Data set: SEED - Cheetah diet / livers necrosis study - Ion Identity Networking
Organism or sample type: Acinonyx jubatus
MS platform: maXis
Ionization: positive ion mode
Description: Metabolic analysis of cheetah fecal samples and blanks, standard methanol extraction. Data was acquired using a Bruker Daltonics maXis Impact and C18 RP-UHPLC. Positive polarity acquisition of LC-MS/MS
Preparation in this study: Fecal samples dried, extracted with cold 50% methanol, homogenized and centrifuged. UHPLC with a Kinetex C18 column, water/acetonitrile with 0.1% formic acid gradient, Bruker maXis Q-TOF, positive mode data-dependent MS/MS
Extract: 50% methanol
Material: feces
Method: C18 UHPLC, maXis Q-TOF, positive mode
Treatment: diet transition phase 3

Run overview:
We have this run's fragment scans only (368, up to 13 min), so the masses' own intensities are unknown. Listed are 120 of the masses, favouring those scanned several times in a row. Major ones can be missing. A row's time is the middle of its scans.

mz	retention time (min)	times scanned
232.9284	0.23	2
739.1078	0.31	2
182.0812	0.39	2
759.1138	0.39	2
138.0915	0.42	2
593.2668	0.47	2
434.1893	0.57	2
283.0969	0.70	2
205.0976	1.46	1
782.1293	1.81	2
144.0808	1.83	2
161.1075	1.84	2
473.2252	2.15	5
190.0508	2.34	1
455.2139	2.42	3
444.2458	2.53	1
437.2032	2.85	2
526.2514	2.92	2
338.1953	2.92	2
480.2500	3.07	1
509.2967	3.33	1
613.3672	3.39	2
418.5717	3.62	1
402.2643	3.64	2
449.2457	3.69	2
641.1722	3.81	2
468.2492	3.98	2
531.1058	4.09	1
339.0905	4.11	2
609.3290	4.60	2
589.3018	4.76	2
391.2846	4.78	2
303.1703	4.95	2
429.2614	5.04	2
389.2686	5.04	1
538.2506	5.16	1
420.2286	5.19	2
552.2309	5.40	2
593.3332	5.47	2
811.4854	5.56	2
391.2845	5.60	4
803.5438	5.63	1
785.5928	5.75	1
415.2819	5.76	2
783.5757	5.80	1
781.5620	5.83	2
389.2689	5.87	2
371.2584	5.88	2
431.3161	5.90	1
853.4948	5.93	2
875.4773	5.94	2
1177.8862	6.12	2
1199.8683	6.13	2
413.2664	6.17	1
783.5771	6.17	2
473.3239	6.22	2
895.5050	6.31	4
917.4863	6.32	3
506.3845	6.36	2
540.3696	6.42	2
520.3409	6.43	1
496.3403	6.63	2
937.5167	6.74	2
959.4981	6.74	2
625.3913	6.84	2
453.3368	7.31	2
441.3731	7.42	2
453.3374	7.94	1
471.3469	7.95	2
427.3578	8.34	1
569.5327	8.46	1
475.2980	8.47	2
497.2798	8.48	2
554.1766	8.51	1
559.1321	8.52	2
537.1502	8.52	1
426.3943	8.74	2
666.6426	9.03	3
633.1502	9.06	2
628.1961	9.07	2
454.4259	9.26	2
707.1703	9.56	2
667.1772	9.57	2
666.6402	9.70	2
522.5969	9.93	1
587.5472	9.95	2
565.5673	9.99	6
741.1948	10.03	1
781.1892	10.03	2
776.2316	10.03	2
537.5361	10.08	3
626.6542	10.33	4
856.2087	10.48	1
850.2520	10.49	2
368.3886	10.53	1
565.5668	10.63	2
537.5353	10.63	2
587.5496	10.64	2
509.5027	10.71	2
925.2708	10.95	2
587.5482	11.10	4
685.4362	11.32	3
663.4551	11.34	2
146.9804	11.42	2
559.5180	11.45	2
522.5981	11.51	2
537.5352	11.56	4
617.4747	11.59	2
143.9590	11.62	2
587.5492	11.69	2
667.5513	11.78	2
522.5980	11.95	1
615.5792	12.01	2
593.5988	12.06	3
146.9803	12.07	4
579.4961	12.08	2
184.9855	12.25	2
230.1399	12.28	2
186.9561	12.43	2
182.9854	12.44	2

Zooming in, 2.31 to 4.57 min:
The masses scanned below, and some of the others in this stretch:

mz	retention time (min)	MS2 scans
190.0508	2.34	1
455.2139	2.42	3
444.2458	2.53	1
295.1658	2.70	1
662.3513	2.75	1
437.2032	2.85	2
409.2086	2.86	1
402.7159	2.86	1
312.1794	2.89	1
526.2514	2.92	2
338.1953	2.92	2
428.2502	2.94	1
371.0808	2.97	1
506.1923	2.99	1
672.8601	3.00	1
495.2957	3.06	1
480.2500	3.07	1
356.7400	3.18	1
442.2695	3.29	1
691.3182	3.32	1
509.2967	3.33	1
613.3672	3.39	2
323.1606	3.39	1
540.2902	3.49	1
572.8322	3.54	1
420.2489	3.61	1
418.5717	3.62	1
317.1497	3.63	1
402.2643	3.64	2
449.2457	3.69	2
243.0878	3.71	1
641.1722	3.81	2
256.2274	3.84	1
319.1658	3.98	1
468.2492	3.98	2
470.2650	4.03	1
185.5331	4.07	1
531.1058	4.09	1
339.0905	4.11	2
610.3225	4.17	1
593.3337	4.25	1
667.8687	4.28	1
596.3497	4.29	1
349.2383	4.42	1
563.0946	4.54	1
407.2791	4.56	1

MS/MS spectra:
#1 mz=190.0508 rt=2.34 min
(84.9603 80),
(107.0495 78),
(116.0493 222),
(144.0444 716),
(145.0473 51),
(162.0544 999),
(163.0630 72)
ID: Likely Kynurenic acid, O=C(O)c1cc(=O)c2ccccc2[nH]1 (C10H7NO3, [M+H]+). Estimated probability 0.79. Class: Quinolines and derivatives.
Annotated peaks: 107.0495 C7H7O+ (C3HNO2 lost); 116.0493 C8H6N+ (C2H2O3 lost); 144.0444 C9H6NO+ (CH2O2 lost); 162.0544 C9H8NO2+ (CO lost)
Ranked candidates for C10H7NO3 [M+H]+: Kynurenic acid, O=C(O)c1cc(=O)c2ccccc2[nH]1 (0.79); 8-hydroxy-2-quinolinecarboxylic acid, O=C(O)c1ccc2cccc(O)c2n1 (0.05); something else (0.16)

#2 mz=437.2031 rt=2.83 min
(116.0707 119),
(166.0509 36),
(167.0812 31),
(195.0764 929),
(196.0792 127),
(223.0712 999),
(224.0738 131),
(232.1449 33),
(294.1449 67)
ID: Tentative composition C20H29N4O7+. Estimated probability 0.58.
Annotated peaks: 116.0707 C5H10NO2+; 195.0764 C9H11N2O3+; 223.0712 C10H11N2O4+; 294.1449 C14H20N3O4+

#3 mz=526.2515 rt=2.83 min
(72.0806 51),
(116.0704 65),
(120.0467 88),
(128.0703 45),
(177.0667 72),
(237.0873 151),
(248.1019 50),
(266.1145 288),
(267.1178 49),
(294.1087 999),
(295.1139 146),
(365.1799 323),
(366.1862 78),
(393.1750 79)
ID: By mass alone: 116.0704 C5H10NO2+, 72.0806 C4H10N+. No confident formula. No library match.

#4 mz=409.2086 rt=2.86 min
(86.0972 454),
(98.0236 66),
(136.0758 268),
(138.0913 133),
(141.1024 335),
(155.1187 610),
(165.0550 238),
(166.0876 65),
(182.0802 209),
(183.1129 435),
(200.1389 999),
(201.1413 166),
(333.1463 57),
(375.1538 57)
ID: Tentatively Asn-Leu-Tyr, CC(C)CC(NC(=O)C(N)CC(N)=O)C(=O)NC(Cc1ccc(O)cc1)C(=O)O or a related isomer (C19H28N4O6, [M+H]+). Estimated probability 0.52.
Annotated peaks: 86.0972 C5H12N+; 98.0236 C4H4NO2+; 136.0758 C8H10NO+; 138.0913 C8H12NO+; 141.1024 C7H13N2O+; 155.1187 C8H15N2O+; 165.0550 C9H9O3+; 182.0802 C7H10N4O2+•; 183.1129 C9H15N2O2+; 200.1389 C9H18N3O2+
Ranked candidates for C19H28N4O6 [M+H]+: Asn-Leu-Tyr, CC(C)CC(NC(=O)C(N)CC(N)=O)C(=O)NC(Cc1ccc(O)cc1)C(=O)O (0.42); Asn-Ile-Tyr, CCC(C)C(NC(=O)C(N)CC(N)=O)C(=O)NC(Cc1ccc(O)cc1)C(=O)O (0.10); something else (0.48)

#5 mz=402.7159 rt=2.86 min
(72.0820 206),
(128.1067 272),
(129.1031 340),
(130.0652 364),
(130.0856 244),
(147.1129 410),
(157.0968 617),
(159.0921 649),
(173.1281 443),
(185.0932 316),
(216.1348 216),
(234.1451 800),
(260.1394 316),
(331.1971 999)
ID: By mass alone: 159.0921 C10H11N2+, 157.0968 C7H13N2O2+, 147.1129 C6H15N2O2+, 130.0652 C9H8N+, 128.1067 C7H14NO+. Often a marker: 159.0921 (tryptophan immonium), 130.0652 (indole methylene); isomers are possible. No confident formula. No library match.

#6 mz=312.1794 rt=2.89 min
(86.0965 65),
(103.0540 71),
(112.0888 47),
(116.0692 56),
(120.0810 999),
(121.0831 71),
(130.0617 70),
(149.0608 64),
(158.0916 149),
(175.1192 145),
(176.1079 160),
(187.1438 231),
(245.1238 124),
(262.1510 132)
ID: By mass alone: 120.0810 C8H10N+, 103.0540 C8H7+, 86.0965 C5H12N+. Often a marker: 120.0810 (phenylalanine immonium); isomers are possible. No confident formula. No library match.

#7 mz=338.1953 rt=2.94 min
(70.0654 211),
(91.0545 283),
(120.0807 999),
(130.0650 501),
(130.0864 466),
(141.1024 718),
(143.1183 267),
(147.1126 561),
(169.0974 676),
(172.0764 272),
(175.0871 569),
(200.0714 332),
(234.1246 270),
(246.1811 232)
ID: By mass alone: 147.1126 C6H15N2O2+, 143.1183 C7H15N2O+, 141.1024 C7H13N2O+, 130.0864 C6H12NO2+, 130.0650 C9H8N+, 120.0807 C8H10N+, 91.0545 C7H7+, 70.0654 C4H8N+. Often a marker: 130.0650 (indole methylene), 120.0807 (phenylalanine immonium), 91.0545 (benzyl or tropylium); isomers are possible. No confident formula. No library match.

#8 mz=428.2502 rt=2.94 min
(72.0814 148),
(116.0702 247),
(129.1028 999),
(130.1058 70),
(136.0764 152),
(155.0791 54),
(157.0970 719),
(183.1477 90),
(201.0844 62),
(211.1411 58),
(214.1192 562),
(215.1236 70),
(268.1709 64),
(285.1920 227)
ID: Tentatively CC(C)C(NC(=O)CN)C(=O)NCC(=O)NC(C(=O)N1CCCC1C(=O)O)C(C)C or a related isomer (C19H33N5O6, [M+H]+). Estimated probability 0.60. Class: Polypeptides.
Annotated peaks: 72.0814 C4H10N+; 116.0702 C5H10NO2+; 129.1028 C6H13N2O+; 136.0764 C8H10NO+; 157.0970 C7H13N2O2+; 211.1411 C6H19N4O4+; 214.1192 C9H16N3O3+; 285.1920 C13H25N4O3+

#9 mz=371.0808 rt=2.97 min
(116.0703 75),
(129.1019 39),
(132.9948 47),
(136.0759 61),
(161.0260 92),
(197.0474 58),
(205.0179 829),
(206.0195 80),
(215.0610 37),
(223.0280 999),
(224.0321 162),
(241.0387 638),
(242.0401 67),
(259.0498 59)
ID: Likely metal adduct ion. A better scan would help confirm this. Estimated probability 0.77.

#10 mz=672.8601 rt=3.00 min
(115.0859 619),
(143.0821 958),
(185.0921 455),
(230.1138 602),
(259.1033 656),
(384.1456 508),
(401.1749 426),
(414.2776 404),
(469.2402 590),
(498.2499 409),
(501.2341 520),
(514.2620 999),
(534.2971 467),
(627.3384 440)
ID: By mass alone: 143.0821 C6H11N2O2+. No confident formula. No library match.

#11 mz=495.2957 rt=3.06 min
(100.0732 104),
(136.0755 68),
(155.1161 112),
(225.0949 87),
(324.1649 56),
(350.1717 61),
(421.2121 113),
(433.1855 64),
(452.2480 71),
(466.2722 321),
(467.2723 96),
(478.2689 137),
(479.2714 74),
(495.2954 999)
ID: Tentative composition C28H39N4O4+. A better scan would help confirm this.

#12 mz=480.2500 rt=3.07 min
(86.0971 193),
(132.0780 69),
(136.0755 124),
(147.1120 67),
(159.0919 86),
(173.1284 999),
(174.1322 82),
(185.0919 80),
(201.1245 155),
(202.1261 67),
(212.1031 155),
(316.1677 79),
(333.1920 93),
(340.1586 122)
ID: By mass alone: 173.1284 C8H17N2O2+, 159.0919 C10H11N2+, 136.0755 C8H10NO+. No confident formula. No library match.

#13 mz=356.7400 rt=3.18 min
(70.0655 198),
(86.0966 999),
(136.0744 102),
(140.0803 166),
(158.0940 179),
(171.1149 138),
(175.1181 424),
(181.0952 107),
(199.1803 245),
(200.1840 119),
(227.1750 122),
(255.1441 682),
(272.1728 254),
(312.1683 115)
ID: By mass alone: 86.0966 C5H12N+, 70.0655 C4H8N+. Often a marker: 86.0966 (leucine or isoleucine immonium), 70.0655 (proline immonium); isomers are possible. No confident formula. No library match.

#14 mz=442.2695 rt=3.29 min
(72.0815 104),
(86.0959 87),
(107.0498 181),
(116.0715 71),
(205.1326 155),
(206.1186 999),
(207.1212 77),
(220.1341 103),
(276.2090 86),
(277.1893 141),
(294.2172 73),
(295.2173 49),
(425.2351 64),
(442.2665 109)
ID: C25H36N3O4+; most likely C25H35N3O4 as [M+H]+. No structure assigned. Estimated probability 0.84. Class: Phenols.
Annotated peaks: 72.0815 C4H10N+; 86.0959 C5H12N+; 107.0498 C7H7O+; 116.0715 C5H10NO2+; 206.1186 C12H16NO2+; 220.1341 C13H18NO2+; 294.2172 C16H28N3O2+; 295.2173 C20H27N2+; 442.2665 C25H36N3O4+ precursor
Ranked candidates for C25H35N3O4 [M+H]+: NCCCCN(CCCNC(=O)CCc1ccc(O)cc1)C(=O)CCc1ccc(O)cc1 (in silico) (0.11); O=C(CCc1ccc(O)cc1)NCCCCNCCCNC(=O)CCc1ccc(O)cc1 (in silico) (0.05); something else (0.84)

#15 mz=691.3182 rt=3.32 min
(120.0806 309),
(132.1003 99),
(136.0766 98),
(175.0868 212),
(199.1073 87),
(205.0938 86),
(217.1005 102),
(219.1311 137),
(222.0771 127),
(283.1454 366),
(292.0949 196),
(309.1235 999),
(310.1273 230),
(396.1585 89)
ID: Tentative composition C33H47N4O12+. Estimated probability 0.71.
Annotated peaks: 120.0806 C8H10N+; 136.0766 C8H10NO+; 175.0868 C10H11N2O+; 199.1073 C9H15N2O3+; 205.0938 C6H13N4O4+; 217.1005 C17H13+; 222.0771 C11H12NO4+; 309.1235 C18H17N2O3+

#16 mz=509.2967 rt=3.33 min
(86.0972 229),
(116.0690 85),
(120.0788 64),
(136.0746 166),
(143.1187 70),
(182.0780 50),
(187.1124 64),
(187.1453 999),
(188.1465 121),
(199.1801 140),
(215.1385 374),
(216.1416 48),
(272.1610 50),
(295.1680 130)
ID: C25H41N4O7+; most likely C25H40N4O7 as [M+H]+. No structure assigned.

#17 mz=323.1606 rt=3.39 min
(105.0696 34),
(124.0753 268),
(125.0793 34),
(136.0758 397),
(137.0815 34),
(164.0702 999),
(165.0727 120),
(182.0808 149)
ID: Tentative composition C16H23N2O5+. Estimated probability 0.51.
Annotated peaks: 124.0753 C7H10NO+; 136.0758 C8H10NO+; 164.0702 C9H10NO2+; 182.0808 C9H12NO3+

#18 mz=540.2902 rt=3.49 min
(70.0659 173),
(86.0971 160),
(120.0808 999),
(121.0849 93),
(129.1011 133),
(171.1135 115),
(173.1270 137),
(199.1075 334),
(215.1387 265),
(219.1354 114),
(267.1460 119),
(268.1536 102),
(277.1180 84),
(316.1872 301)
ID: By mass alone: 120.0808 C8H10N+. Often a marker: 120.0808 (phenylalanine immonium); isomers are possible. No confident formula. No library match.

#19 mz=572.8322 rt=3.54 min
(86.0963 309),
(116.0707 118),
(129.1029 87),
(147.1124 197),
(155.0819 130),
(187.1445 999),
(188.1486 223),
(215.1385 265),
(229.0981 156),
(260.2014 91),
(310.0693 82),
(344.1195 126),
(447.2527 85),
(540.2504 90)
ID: By mass alone: 155.0819 C7H11N2O2+, 147.1124 C6H15N2O2+, 116.0707 C5H10NO2+, 86.0963 C5H12N+. Often a marker: 86.0963 (leucine or isoleucine immonium); isomers are possible. No confident formula. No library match.

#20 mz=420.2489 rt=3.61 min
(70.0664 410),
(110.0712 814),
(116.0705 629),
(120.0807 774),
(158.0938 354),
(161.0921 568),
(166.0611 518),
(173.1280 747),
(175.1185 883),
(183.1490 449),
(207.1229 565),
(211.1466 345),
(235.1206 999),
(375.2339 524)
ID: By mass alone: 161.0921 C6H13N2O3+, 120.0807 C8H10N+, 116.0705 C5H10NO2+, 110.0712 C5H8N3+. Often a marker: 120.0807 (phenylalanine immonium), 110.0712 (histidine immonium); isomers are possible. No confident formula. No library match.

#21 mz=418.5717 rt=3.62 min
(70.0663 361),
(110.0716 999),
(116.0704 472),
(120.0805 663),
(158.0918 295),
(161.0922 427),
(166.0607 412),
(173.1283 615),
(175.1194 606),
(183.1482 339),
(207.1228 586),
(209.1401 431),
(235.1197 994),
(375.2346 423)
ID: By mass alone: 173.1283 C8H17N2O2+, 166.0607 C7H8N3O2+, 161.0922 C6H13N2O3+, 120.0805 C8H10N+, 116.0704 C5H10NO2+, 110.0716 C5H8N3+. Often a marker: 120.0805 (phenylalanine immonium), 110.0716 (histidine immonium); isomers are possible. No confident formula. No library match.

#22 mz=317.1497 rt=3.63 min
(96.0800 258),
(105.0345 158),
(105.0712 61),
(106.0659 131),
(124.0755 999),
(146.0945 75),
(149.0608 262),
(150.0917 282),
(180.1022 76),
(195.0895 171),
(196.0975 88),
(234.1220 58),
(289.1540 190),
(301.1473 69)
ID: C17H21N2O4+; most likely C17H20N2O4 as [M+H]+. No structure assigned. Estimated probability 0.86. Class: Carboxylic acids and derivatives.
Annotated peaks: 96.0800 C6H10N+; 105.0345 C7H5O+; 106.0659 C7H8N+; 124.0755 C7H10NO+; 150.0917 C9H12NO+; 180.1022 C10H14NO2+; 195.0895 C10H13NO3+•; 196.0975 C10H14NO3+; 289.1540 C16H21N2O3+ (CO lost)

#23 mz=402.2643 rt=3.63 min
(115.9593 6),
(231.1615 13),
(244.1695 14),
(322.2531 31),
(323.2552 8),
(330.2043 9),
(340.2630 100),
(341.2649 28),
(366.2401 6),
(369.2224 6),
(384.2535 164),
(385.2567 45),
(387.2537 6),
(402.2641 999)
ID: C24H36NO4+; most likely C24H35NO4 as [M+H]+. No structure assigned. Estimated probability 0.88.
Annotated peaks: 244.1695 C16H22NO+; 322.2531 C23H32N+ (CH4O4 lost); 340.2630 C23H34NO+ (CH2O3 lost); 384.2535 C24H34NO3+ (H2O lost); 402.2641 C24H36NO4+ precursor

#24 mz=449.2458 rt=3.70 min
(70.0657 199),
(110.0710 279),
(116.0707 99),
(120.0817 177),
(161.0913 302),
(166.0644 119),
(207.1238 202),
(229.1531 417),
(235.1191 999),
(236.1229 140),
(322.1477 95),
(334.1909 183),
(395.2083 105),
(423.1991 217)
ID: Reads as magnesium adduct ion (MgC17H37N4O8+). Estimated probability 0.81.

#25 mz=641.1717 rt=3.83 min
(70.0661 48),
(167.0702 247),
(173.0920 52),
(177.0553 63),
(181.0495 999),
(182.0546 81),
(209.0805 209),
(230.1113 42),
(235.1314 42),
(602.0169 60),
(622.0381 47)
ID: Tentative composition C28H33O17+. Estimated probability 0.67.
Annotated peaks: 167.0702 C9H11O3+; 177.0553 C10H9O3+; 181.0495 C9H9O4+; 209.0805 C11H13O4+

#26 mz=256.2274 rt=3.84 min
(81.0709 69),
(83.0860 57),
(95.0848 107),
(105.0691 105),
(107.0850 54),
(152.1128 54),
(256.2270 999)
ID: Tentative composition C15H30NO2+. A better scan would help confirm this. Estimated probability 0.86.
Annotated peaks: 81.0709 C6H9+; 83.0860 C6H11+; 95.0848 C7H11+; 105.0691 C8H9+; 107.0850 C8H11+; 256.2270 C15H30NO2+ precursor

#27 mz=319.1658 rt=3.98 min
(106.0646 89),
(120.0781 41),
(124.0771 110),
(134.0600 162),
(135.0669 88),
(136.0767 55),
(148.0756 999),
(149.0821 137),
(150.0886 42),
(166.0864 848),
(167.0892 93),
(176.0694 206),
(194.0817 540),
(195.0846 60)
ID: C17H23N2O4+; most likely C17H22N2O4 as [M+H]+. No structure assigned. Estimated probability 0.88.
Annotated peaks: 106.0646 C7H8N+; 134.0600 C8H8NO+; 136.0767 C8H10NO+; 148.0756 C9H10NO+; 166.0864 C9H12NO2+; 194.0817 C10H12NO3+

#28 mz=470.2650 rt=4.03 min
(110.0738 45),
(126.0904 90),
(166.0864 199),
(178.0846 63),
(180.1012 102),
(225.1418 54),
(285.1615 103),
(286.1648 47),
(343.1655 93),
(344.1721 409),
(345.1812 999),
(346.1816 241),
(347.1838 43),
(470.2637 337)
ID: Tentative composition C26H36N3O5+. May be an in-source fragment. Estimated probability 0.78.
Annotated peaks: 126.0904 C7H12NO+; 166.0864 C9H12NO2+; 180.1012 C10H14NO2+; 343.1655 C19H23N2O4+; 345.1812 C19H25N2O4+; 470.2637 C26H36N3O5+ precursor

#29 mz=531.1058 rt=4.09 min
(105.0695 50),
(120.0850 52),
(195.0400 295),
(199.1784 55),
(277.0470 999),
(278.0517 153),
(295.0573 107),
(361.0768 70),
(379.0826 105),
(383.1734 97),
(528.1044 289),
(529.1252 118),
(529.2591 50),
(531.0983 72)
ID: The ion is C30H20NaO8+. Estimated probability 0.98.
Annotated peaks: 105.0695 C8H9+; 277.0470 C15H10NaO4+; 295.0573 C15H12NaO5+; 379.0826 C21H15O7+

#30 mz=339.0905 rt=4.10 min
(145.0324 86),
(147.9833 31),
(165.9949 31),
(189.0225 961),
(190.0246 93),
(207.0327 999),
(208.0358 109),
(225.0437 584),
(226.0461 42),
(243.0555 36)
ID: Likely siloxane background ion. Estimated probability 0.95.

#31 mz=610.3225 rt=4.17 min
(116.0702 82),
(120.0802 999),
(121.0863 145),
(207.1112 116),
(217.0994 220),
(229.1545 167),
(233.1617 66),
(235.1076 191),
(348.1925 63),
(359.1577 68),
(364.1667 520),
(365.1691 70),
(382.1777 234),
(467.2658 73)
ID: C32H44N5O7+; most likely C32H43N5O7 as [M+H]+. No structure assigned. Estimated probability 0.99.
Annotated peaks: 116.0702 C5H10NO2+; 120.0802 C8H10N+; 229.1545 C11H21N2O3+; 233.1617 C9H21N4O3+; 235.1076 C12H15N2O3+; 348.1925 C18H26N3O4+; 382.1777 C23H26O5+•; 467.2658 C26H35N4O4+
Ranked candidates for C32H43N5O7 [M+H]+: CC(C)CC(NC(=O)C(Cc1ccccc1)NC(=O)C(CO)NC(=O)C(N)Cc1ccccc1)C(=O)N1CCCC1C(=O)O (in silico) (0.14); CCC(C)C(NC(=O)C(Cc1ccccc1)NC(=O)C(CO)NC(=O)C(N)Cc1ccccc1)C(=O)N1CCCC1C(=O)O (in silico) (0.10); something else (0.76)

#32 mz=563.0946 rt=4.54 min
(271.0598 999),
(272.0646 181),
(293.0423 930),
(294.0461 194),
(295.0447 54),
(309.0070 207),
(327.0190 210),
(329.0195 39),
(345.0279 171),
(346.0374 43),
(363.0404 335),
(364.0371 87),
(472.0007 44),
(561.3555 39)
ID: The ion is C30H20NaO10+. Estimated probability 0.99. Class: Isoflavonoids.
Annotated peaks: 271.0598 C15H11O5+; 293.0423 C15H10NaO5+

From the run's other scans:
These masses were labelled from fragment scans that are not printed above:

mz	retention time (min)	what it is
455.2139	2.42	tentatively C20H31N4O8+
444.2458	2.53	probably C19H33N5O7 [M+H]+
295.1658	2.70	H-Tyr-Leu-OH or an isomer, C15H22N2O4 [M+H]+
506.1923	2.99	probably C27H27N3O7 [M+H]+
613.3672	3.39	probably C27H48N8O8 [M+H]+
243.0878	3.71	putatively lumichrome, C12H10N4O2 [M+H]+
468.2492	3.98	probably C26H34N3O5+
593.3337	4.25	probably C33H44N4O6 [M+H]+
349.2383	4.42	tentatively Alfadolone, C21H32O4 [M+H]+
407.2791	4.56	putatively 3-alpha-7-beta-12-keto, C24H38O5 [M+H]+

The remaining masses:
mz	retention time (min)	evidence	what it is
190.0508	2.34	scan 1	likely Kynurenic acid, C10H7NO3 [M+H]+
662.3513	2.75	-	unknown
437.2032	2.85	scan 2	tentatively C20H29N4O7+
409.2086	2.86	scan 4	tentatively Asn-Leu-Tyr or an isomer, C19H28N4O6 [M+H]+
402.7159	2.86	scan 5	unknown
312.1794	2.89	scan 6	unknown
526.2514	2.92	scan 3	unknown
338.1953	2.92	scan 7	unknown
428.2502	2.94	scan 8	tentatively CC(C)C(NC(=O)CN)C(=O)NCC(=O)NC(C(=O)N1CCCC1C(=O)O)C(C)C or an isomer, C19H33N5O6 [M+H]+
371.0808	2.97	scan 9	probably a metal adduct ion
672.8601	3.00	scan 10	unknown
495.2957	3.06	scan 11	tentatively C28H39N4O4+
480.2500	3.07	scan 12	unknown
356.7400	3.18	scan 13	unknown
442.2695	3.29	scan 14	probably C25H35N3O4 [M+H]+
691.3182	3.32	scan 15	tentatively C33H47N4O12+
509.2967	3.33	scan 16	probably C25H40N4O7 [M+H]+
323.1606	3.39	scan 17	tentatively C16H23N2O5+
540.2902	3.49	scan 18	unknown
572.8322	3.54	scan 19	unknown
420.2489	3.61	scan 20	unknown
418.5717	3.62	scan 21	unknown
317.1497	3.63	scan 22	probably C17H20N2O4 [M+H]+
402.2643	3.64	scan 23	probably C24H35NO4 [M+H]+
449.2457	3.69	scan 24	probably a magnesium adduct ion
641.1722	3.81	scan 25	tentatively C28H33O17+
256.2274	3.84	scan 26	tentatively C15H30NO2+
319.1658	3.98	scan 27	probably C17H22N2O4 [M+H]+
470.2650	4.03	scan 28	tentatively C26H36N3O5+
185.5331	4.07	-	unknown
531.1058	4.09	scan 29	C30H20NaO8+
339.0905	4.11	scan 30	probably a siloxane background ion
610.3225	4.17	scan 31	probably C32H43N5O7 [M+H]+
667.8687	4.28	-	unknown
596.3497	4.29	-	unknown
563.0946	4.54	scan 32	C30H20NaO10+